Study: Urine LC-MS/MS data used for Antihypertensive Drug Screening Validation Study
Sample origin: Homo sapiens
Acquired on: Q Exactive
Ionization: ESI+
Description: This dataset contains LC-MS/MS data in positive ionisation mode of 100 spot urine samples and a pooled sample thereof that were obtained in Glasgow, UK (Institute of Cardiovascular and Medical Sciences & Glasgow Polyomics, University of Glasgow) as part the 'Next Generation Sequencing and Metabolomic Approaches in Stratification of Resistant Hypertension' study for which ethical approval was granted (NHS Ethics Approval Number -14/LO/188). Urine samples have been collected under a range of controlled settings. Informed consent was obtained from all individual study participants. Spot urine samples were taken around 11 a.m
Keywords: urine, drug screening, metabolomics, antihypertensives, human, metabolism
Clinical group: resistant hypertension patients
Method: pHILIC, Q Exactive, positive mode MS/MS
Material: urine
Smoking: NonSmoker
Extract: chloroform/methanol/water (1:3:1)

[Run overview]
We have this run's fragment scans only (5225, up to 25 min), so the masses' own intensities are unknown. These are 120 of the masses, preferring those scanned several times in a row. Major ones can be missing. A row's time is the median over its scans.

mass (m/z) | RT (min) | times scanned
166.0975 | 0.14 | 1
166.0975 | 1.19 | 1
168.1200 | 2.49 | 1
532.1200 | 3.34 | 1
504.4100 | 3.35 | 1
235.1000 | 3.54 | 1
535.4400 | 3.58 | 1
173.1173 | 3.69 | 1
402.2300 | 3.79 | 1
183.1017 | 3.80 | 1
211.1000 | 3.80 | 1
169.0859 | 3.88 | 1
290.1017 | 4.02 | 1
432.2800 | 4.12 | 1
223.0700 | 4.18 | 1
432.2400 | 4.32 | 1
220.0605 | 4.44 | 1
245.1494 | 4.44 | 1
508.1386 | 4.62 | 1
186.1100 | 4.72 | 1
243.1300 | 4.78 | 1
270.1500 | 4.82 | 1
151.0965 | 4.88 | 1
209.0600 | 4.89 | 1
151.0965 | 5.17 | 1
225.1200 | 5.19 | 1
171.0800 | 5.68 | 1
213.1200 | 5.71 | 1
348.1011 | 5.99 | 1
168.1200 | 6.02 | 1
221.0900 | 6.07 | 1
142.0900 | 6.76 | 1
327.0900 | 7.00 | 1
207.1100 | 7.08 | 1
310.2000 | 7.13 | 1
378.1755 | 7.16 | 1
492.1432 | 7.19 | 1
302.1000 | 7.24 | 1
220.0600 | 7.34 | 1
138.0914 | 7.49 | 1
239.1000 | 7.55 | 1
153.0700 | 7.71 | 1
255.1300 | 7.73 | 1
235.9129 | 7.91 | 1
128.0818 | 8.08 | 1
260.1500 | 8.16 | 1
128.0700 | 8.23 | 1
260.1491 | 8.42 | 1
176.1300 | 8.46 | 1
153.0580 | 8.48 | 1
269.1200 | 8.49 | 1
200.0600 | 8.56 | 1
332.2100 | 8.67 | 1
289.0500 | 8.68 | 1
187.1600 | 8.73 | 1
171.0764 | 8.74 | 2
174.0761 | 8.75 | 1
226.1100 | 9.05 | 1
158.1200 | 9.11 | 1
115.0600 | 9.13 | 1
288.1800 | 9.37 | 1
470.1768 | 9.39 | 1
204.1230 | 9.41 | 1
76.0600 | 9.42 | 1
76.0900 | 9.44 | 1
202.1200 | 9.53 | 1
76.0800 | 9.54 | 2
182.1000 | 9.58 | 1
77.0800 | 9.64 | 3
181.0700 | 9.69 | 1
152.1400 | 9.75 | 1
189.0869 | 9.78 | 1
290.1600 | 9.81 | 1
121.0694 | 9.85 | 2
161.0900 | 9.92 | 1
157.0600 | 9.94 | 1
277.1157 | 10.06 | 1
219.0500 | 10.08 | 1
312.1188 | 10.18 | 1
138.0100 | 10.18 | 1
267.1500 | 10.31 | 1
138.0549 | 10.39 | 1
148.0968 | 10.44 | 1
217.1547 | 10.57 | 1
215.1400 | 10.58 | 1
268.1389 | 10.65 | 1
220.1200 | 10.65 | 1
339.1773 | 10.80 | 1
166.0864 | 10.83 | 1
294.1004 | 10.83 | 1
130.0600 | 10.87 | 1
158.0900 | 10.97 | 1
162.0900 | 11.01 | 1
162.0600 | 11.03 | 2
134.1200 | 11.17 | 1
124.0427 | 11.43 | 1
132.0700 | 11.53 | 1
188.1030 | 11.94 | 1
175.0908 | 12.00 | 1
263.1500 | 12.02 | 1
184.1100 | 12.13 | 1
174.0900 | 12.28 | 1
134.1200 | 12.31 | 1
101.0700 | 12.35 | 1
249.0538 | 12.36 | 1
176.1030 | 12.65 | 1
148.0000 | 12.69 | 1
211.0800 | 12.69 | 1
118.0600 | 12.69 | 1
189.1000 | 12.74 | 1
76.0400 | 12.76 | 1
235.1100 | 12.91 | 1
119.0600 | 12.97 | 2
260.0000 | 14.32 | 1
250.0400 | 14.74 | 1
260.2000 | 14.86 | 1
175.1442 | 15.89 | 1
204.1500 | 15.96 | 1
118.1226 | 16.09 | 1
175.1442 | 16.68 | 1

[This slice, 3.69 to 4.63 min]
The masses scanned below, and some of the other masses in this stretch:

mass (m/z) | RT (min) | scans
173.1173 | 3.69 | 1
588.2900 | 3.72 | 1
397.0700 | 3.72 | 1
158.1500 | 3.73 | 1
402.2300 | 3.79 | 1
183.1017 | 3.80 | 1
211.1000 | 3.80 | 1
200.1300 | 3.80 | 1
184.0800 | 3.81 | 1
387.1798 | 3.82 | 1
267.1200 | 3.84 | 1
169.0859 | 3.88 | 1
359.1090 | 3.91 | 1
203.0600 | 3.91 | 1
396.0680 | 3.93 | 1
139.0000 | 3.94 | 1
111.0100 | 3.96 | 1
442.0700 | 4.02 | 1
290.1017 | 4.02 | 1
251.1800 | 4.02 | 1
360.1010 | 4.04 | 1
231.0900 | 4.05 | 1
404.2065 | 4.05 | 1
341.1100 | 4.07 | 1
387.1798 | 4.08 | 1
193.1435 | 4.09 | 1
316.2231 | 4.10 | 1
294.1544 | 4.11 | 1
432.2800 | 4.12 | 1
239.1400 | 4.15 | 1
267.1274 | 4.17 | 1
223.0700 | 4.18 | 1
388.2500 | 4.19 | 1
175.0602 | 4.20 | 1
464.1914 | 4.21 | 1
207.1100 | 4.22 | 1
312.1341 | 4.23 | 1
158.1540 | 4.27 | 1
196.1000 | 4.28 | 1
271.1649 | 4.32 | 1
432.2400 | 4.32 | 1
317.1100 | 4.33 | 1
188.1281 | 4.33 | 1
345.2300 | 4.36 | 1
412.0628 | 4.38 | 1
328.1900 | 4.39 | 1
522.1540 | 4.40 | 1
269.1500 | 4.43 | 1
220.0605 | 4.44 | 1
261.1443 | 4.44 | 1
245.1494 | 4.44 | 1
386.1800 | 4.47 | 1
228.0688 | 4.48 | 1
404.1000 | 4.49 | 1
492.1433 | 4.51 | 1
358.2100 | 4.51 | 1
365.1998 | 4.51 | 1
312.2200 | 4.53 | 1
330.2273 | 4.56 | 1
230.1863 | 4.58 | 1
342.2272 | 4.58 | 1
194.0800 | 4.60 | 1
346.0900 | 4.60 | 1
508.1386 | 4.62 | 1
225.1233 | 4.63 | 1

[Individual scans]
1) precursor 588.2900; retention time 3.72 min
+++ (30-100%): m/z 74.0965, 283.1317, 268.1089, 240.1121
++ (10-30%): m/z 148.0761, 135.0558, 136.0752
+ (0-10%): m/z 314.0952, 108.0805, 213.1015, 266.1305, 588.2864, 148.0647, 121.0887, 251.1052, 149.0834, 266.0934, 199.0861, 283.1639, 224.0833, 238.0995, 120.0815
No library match. No formula scored well. Small ions: 136.0752 C8H10NO+, 108.0805 C7H10N+, 74.0965 C4H12N+. Often a marker: 136.0752 (tyrosine immonium); isomers are possible.

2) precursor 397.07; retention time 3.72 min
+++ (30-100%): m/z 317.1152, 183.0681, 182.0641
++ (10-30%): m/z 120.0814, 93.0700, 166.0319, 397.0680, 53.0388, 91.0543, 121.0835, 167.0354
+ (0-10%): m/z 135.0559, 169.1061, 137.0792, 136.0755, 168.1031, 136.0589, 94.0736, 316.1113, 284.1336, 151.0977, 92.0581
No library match. No formula scored well. Small ions: 136.0755 C8H10NO+, 93.0700 C7H9+, 91.0543 C7H7+, 53.0388 C4H5+.

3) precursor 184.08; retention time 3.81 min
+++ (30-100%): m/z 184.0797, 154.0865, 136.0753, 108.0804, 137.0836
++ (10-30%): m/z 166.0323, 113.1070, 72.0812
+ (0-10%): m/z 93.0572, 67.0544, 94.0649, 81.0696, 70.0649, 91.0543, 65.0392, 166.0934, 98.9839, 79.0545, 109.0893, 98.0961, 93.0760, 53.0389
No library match. No formula scored well. Small ions: 136.0753 C8H10NO+, 113.1070 C6H13N2+, 108.0804 C7H10N+, 94.0649 C6H8N+, 91.0543 C7H7+, 81.0696 C6H9+, 72.0812 C4H10N+, 70.0649 C4H8N+, 67.0544 C5H7+. Often a marker: 136.0753 (tyrosine immonium); isomers are possible.

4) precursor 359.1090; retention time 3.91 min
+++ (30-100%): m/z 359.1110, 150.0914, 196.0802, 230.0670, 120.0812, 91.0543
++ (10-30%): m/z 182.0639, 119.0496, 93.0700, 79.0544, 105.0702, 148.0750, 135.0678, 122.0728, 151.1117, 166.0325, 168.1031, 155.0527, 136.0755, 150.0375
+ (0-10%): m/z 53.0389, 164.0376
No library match. No formula scored well. Small ions: 151.1117 C10H15O+, 150.0914 C9H12NO+, 136.0755 C8H10NO+, 120.0812 C8H10N+, 105.0702 C8H9+, 93.0700 C7H9+, 91.0543 C7H7+, 79.0544 C6H7+, 53.0389 C4H5+. Often a marker: 120.0812 (phenylalanine immonium), 91.0543 (benzyl or tropylium); isomers are possible.

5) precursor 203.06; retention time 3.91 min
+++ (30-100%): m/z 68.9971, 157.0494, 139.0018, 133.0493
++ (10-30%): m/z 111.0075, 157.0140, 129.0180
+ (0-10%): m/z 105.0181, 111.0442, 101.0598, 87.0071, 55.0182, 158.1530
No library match. No formula scored well. Small ions: 111.0442 C6H7O2+, 101.0598 C5H9O2+.

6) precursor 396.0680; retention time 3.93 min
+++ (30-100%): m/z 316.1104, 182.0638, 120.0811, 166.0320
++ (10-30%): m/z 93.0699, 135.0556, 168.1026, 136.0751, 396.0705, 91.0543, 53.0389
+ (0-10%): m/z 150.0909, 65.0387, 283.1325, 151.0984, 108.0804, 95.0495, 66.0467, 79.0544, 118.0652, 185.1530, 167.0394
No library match. No formula scored well. Small ions: 150.0909 C9H12NO+, 120.0811 C8H10N+, 108.0804 C7H10N+, 93.0699 C7H9+, 91.0543 C7H7+, 65.0387 C5H5+, 53.0389 C4H5+. Often a marker: 120.0811 (phenylalanine immonium), 91.0543 (benzyl or tropylium); isomers are possible.

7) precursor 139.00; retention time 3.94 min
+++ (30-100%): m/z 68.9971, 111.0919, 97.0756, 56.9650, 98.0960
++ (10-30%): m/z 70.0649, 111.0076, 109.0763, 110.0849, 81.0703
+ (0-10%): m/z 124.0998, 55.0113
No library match. No formula scored well.

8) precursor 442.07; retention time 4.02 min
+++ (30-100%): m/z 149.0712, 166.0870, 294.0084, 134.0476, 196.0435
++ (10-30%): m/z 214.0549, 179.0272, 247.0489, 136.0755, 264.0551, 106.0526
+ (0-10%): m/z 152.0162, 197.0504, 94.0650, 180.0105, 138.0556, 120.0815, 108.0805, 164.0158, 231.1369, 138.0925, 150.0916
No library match. No formula scored well. Small ions: 136.0755 C8H10NO+, 94.0650 C6H8N+.

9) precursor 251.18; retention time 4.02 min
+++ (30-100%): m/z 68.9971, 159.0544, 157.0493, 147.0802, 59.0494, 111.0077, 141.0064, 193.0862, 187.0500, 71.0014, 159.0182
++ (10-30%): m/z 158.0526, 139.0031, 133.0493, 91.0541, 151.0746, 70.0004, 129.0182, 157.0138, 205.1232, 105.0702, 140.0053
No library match. No formula scored well. Small ions: 105.0702 C8H9+, 91.0541 C7H7+, 59.0494 C3H7O+. Often a marker: 91.0541 (benzyl or tropylium); isomers are possible.

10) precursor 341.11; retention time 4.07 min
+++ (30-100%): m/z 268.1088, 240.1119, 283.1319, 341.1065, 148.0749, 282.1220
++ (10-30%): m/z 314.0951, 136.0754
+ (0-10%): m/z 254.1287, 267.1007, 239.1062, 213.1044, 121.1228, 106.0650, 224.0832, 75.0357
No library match. No formula scored well. Small ions: 136.0754 C8H10NO+, 106.0650 C7H8N+. Often a marker: 136.0754 (tyrosine immonium); isomers are possible.

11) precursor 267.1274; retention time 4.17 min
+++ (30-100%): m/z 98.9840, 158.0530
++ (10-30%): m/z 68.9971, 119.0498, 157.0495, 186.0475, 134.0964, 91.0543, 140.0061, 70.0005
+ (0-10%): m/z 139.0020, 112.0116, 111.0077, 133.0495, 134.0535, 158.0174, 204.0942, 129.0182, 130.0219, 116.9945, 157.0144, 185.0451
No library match. No formula scored well. Small ions: 134.0964 C9H12N+, 133.0495 C5H9O4+, 91.0543 C7H7+.

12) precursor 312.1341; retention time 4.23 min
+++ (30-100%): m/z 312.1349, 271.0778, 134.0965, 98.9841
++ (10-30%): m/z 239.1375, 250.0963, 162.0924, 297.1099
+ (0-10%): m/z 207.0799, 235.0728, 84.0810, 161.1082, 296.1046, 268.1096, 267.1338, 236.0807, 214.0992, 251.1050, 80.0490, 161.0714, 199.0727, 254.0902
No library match. No formula scored well. Small ions: 134.0965 C9H12N+, 84.0810 C5H10N+, 80.0490 C5H6N+.

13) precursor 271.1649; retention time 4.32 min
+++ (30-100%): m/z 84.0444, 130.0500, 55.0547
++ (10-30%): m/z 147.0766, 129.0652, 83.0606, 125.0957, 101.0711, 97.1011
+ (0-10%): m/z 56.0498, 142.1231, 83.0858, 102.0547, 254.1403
Lipid FA 8:1 amide of glutamine (C13H22N2O4, [M+H]+), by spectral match.
Peak formulas, by exact mass: m/z 147.0766 C5H11N2O3+; m/z 142.1231 C8H16NO+; m/z 130.0500 C5H8NO3+; m/z 129.0652 C5H9N2O2+; m/z 125.0957 C8H13O+; m/z 102.0547 C4H8NO2+; m/z 101.0711 C4H9N2O+; m/z 97.1011 C7H13+; m/z 84.0444 C4H6NO+; m/z 83.0858 C6H11+; m/z 83.0606 C4H7N2+; m/z 56.0498 C3H6N+; m/z 55.0547 C4H7+

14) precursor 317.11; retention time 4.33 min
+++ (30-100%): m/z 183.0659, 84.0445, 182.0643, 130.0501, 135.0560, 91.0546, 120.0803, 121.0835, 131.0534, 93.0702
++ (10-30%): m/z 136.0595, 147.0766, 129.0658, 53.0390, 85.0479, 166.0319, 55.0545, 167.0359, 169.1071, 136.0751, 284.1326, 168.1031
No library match. No formula scored well. Small ions: 147.0766 C5H11N2O3+, 130.0501 C5H8NO3+, 129.0658 C5H9N2O2+, 120.0803 C8H10N+, 93.0702 C7H9+, 91.0546 C7H7+, 84.0445 C4H6NO+, 55.0545 C4H7+, 53.0390 C4H5+. Often a marker: 120.0803 (phenylalanine immonium), 91.0546 (benzyl or tropylium), 84.0445 (glutamate or glutamine fragment); isomers are possible.

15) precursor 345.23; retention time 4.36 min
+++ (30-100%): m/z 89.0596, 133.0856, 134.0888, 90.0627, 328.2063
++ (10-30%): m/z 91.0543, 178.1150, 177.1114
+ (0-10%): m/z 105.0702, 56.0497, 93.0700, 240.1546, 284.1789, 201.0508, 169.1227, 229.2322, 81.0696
[M+NH4]+ of C14H30O8; best candidate, uncertain: heptaethylene glycol, OCCOCCOCCOCCOCCOCCOCCO. What was isolated is the M+1 isotope of that ion. (p = 0.63)

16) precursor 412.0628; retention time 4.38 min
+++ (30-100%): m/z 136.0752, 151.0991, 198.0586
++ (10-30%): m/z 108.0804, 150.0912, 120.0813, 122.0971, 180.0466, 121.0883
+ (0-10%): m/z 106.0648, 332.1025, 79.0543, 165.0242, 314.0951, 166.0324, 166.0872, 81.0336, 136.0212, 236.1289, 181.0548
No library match. No formula scored well. Small ions: 150.0912 C9H12NO+, 136.0752 C8H10NO+, 108.0804 C7H10N+, 106.0648 C7H8N+. Often a marker: 136.0752 (tyrosine immonium); isomers are possible.

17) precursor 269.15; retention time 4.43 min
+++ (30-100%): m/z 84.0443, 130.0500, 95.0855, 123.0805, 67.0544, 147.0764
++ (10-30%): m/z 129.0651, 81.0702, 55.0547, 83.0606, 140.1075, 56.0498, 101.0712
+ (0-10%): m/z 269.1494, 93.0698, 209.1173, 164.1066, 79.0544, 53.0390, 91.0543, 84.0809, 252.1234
C13H20N2O4, [M+H]+: FA 8:2 amide of glutamine or an isomer (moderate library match). Double-bond position and branching are not determined.
Peak formulas, by exact mass: m/z 269.1494 C13H21N2O4+ precursor; m/z 252.1234 C13H18NO4+ (NH3 lost); m/z 164.1066 C10H14NO+; m/z 147.0764 C5H11N2O3+; m/z 140.1075 C8H14NO+; m/z 130.0500 C5H8NO3+; m/z 129.0651 C5H9N2O2+; m/z 123.0805 C8H11O+; m/z 101.0712 C4H9N2O+; m/z 95.0855 C7H11+; m/z 93.0698 C7H9+; m/z 91.0543 C7H7+; m/z 84.0809 C5H10N+; m/z 84.0443 C4H6NO+; m/z 83.0606 C4H7N2+; m/z 81.0702 C6H9+; m/z 79.0544 C6H7+; m/z 67.0544 C5H7+

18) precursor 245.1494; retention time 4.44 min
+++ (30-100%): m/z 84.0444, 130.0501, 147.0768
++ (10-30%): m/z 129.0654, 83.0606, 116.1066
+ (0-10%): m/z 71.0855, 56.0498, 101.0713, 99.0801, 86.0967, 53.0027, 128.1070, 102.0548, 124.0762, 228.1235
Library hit: CCCCCC(=O)NC(CCC(N)=O)C(=O)O; C11H20N2O4; [M+H]+.
Peak formulas, by exact mass: m/z 228.1235 C11H18NO4+ (NH3 lost); m/z 147.0768 C5H11N2O3+ (*NC(CCC(N)=O)C(=O)O); m/z 130.0501 C5H8NO3+ (*C(CCC(N)=O)C(=O)O); m/z 129.0654 C5H9N2O2+; m/z 116.1066 C6H14NO+ (*NC(=O)CCCCC); m/z 102.0548 C4H8NO2+; m/z 101.0713 C4H9N2O+; m/z 99.0801 C6H11O+ (*C(=O)CCCCC); m/z 84.0444 C4H6NO+; m/z 83.0606 C4H7N2+; m/z 71.0855 C5H11+ (*CCCCC)

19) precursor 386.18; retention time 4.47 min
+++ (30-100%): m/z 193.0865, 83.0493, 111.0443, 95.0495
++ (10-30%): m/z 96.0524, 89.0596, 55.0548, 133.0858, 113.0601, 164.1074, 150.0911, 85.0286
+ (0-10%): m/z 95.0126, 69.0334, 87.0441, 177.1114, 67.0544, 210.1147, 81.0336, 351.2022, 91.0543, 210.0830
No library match. No formula scored well. Small ions: 164.1074 C10H14NO+, 150.0911 C9H12NO+, 133.0858 C6H13O3+, 113.0601 C6H9O2+, 111.0443 C6H7O2+, 95.0495 C6H7O+, 95.0126 C5H3O2+, 91.0543 C7H7+, 89.0596 C4H9O2+, 87.0441 C4H7O2+, 85.0286 C4H5O2+, 83.0493 C5H7O+, 81.0336 C5H5O+, 69.0334 C4H5O+, 67.0544 C5H7+. Often a marker: 133.0858 (polyethylene glycol unit), 89.0596 (polyethylene glycol unit); isomers are possible.

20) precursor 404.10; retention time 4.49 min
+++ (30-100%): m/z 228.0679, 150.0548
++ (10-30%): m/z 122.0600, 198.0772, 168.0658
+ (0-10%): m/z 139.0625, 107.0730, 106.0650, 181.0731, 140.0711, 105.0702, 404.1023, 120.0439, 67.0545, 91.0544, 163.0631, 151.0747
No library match. No formula scored well. Small ions: 168.0658 C8H10NO3+, 122.0600 C7H8NO+, 106.0650 C7H8N+.

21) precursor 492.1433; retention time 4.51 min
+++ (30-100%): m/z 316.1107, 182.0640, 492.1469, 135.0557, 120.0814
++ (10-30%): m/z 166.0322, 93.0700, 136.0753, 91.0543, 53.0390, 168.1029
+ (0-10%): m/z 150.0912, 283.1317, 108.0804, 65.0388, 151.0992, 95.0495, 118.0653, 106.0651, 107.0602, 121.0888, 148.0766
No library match. No formula scored well. Small ions: 150.0912 C9H12NO+, 136.0753 C8H10NO+, 108.0804 C7H10N+, 93.0700 C7H9+, 91.0543 C7H7+, 53.0390 C4H5+. Often a marker: 136.0753 (tyrosine immonium); isomers are possible.

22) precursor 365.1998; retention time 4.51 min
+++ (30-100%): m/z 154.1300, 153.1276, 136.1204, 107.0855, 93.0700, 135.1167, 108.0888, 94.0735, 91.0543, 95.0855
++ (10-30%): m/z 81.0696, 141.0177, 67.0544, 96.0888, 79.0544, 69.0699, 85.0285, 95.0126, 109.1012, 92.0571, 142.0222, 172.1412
C16H30NO8+; most likely C16H26O8 as [M+NH4]+. No structure assigned. What was isolated is the M+1 isotope of that ion. (p = 0.86)

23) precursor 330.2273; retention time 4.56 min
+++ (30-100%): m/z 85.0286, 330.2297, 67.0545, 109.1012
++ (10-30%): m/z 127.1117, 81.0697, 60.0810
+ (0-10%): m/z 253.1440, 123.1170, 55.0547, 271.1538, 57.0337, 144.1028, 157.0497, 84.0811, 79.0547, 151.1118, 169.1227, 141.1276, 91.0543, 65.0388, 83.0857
Fragments are those of a acylcarnitine. Mass fits CAR 10:1;O, C17H31NO5, as [M+H]+.
Peak formulas, by exact mass: m/z 330.2297 C17H32NO5+ precursor; m/z 271.1538 C14H23O5+ (C3H9N lost); m/z 253.1440 C14H21O4+; m/z 157.0497 C7H9O4+; m/z 144.1028 C7H14NO2+; m/z 127.1117 C8H15O+; m/z 123.1170 C9H15+; m/z 109.1012 C8H13+; m/z 85.0286 C4H5O2+; m/z 84.0811 C5H10N+; m/z 81.0697 C6H9+; m/z 67.0545 C5H7+; m/z 60.0810 C3H10N+; m/z 57.0337 C3H5O+; m/z 55.0547 C4H7+

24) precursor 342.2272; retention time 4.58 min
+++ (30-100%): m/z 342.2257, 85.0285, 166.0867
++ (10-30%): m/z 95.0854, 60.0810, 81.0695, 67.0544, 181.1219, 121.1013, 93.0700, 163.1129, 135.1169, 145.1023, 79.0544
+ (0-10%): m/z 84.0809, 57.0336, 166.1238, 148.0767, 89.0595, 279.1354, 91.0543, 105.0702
[M+H]+ of CAR 11:2;O, C18H31NO5 (rule-based lipid annotation).
Peak formulas, by exact mass: m/z 342.2257 C18H32NO5+ precursor; m/z 181.1219 C11H17O2+; m/z 166.0867 C9H12NO2+; m/z 148.0767 C9H10NO+; m/z 135.1169 C10H15+; m/z 121.1013 C9H13+; m/z 105.0702 C8H9+; m/z 95.0854 C7H11+; m/z 93.0700 C7H9+; m/z 91.0543 C7H7+; m/z 85.0285 C4H5O2+; m/z 84.0809 C5H10N+; m/z 81.0695 C6H9+; m/z 79.0544 C6H7+; m/z 67.0544 C5H7+; m/z 60.0810 C3H10N+; m/z 57.0336 C3H5O+

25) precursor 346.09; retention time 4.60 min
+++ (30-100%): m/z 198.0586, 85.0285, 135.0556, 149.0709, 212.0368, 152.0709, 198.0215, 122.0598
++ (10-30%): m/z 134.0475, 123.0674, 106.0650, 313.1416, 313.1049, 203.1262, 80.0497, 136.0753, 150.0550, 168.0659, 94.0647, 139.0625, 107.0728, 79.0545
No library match. No formula scored well. Small ions: 168.0659 C8H10NO3+, 152.0709 C8H10NO2+, 136.0753 C8H10NO+, 122.0598 C7H8NO+, 106.0650 C7H8N+, 94.0647 C6H8N+, 85.0285 C4H5O2+, 80.0497 C5H6N+, 79.0545 C6H7+. Often a marker: 136.0753 (tyrosine immonium); isomers are possible.

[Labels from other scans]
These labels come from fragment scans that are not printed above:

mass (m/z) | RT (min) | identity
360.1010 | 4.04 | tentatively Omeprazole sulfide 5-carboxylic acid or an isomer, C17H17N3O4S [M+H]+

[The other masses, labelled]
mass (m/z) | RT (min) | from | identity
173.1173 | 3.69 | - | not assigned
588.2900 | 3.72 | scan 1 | not assigned
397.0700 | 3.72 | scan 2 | not assigned
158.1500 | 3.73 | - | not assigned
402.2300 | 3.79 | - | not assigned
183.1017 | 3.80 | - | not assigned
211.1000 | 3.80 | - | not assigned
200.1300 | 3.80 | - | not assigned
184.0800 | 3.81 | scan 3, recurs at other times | not assigned (perhaps background, or a peak's tail)
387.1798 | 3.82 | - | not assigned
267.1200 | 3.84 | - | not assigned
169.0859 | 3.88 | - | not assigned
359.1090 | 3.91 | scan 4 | not assigned
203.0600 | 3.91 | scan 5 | not assigned
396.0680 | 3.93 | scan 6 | not assigned
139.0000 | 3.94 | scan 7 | not assigned
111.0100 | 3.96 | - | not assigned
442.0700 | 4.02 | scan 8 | not assigned
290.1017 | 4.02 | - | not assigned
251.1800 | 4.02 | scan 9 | not assigned
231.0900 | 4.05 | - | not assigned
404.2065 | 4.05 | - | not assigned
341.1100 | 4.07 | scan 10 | not assigned
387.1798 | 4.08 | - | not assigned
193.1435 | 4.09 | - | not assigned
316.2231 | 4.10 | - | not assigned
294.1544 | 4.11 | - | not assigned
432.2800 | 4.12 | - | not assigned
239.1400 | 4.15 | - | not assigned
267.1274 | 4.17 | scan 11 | not assigned
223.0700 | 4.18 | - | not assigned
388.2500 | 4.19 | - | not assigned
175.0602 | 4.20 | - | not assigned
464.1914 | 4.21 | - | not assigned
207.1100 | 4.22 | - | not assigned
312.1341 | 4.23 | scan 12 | not assigned
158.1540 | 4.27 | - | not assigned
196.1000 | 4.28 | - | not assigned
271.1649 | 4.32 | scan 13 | putatively FA 8:1 amide of glutamine, C13H22N2O4 [M+H]+
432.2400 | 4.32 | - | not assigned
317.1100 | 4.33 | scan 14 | not assigned
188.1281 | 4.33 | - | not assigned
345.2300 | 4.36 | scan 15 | perhaps an isotope peak of C14H34NO8+
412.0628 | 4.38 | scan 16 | not assigned
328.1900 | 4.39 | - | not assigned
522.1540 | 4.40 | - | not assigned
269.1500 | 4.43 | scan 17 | tentatively FA 8:2 amide of glutamine or an isomer, C13H20N2O4 [M+H]+
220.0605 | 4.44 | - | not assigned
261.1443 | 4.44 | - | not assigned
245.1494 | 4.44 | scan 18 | putatively CCCCCC(=O)NC(CCC(N)=O)C(=O)O, C11H20N2O4 [M+H]+
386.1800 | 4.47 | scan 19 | not assigned
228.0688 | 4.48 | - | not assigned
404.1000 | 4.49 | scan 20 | not assigned
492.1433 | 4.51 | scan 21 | not assigned
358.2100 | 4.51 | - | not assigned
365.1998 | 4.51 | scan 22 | perhaps an isotope peak of C16H30NO8+
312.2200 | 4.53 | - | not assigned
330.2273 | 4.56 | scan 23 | CAR 10:1;O, C17H31NO5 [M+H]+
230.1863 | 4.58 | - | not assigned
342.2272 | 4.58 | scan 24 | CAR 11:2;O, C18H31NO5 [M+H]+
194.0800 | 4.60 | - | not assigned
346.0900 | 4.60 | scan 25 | not assigned
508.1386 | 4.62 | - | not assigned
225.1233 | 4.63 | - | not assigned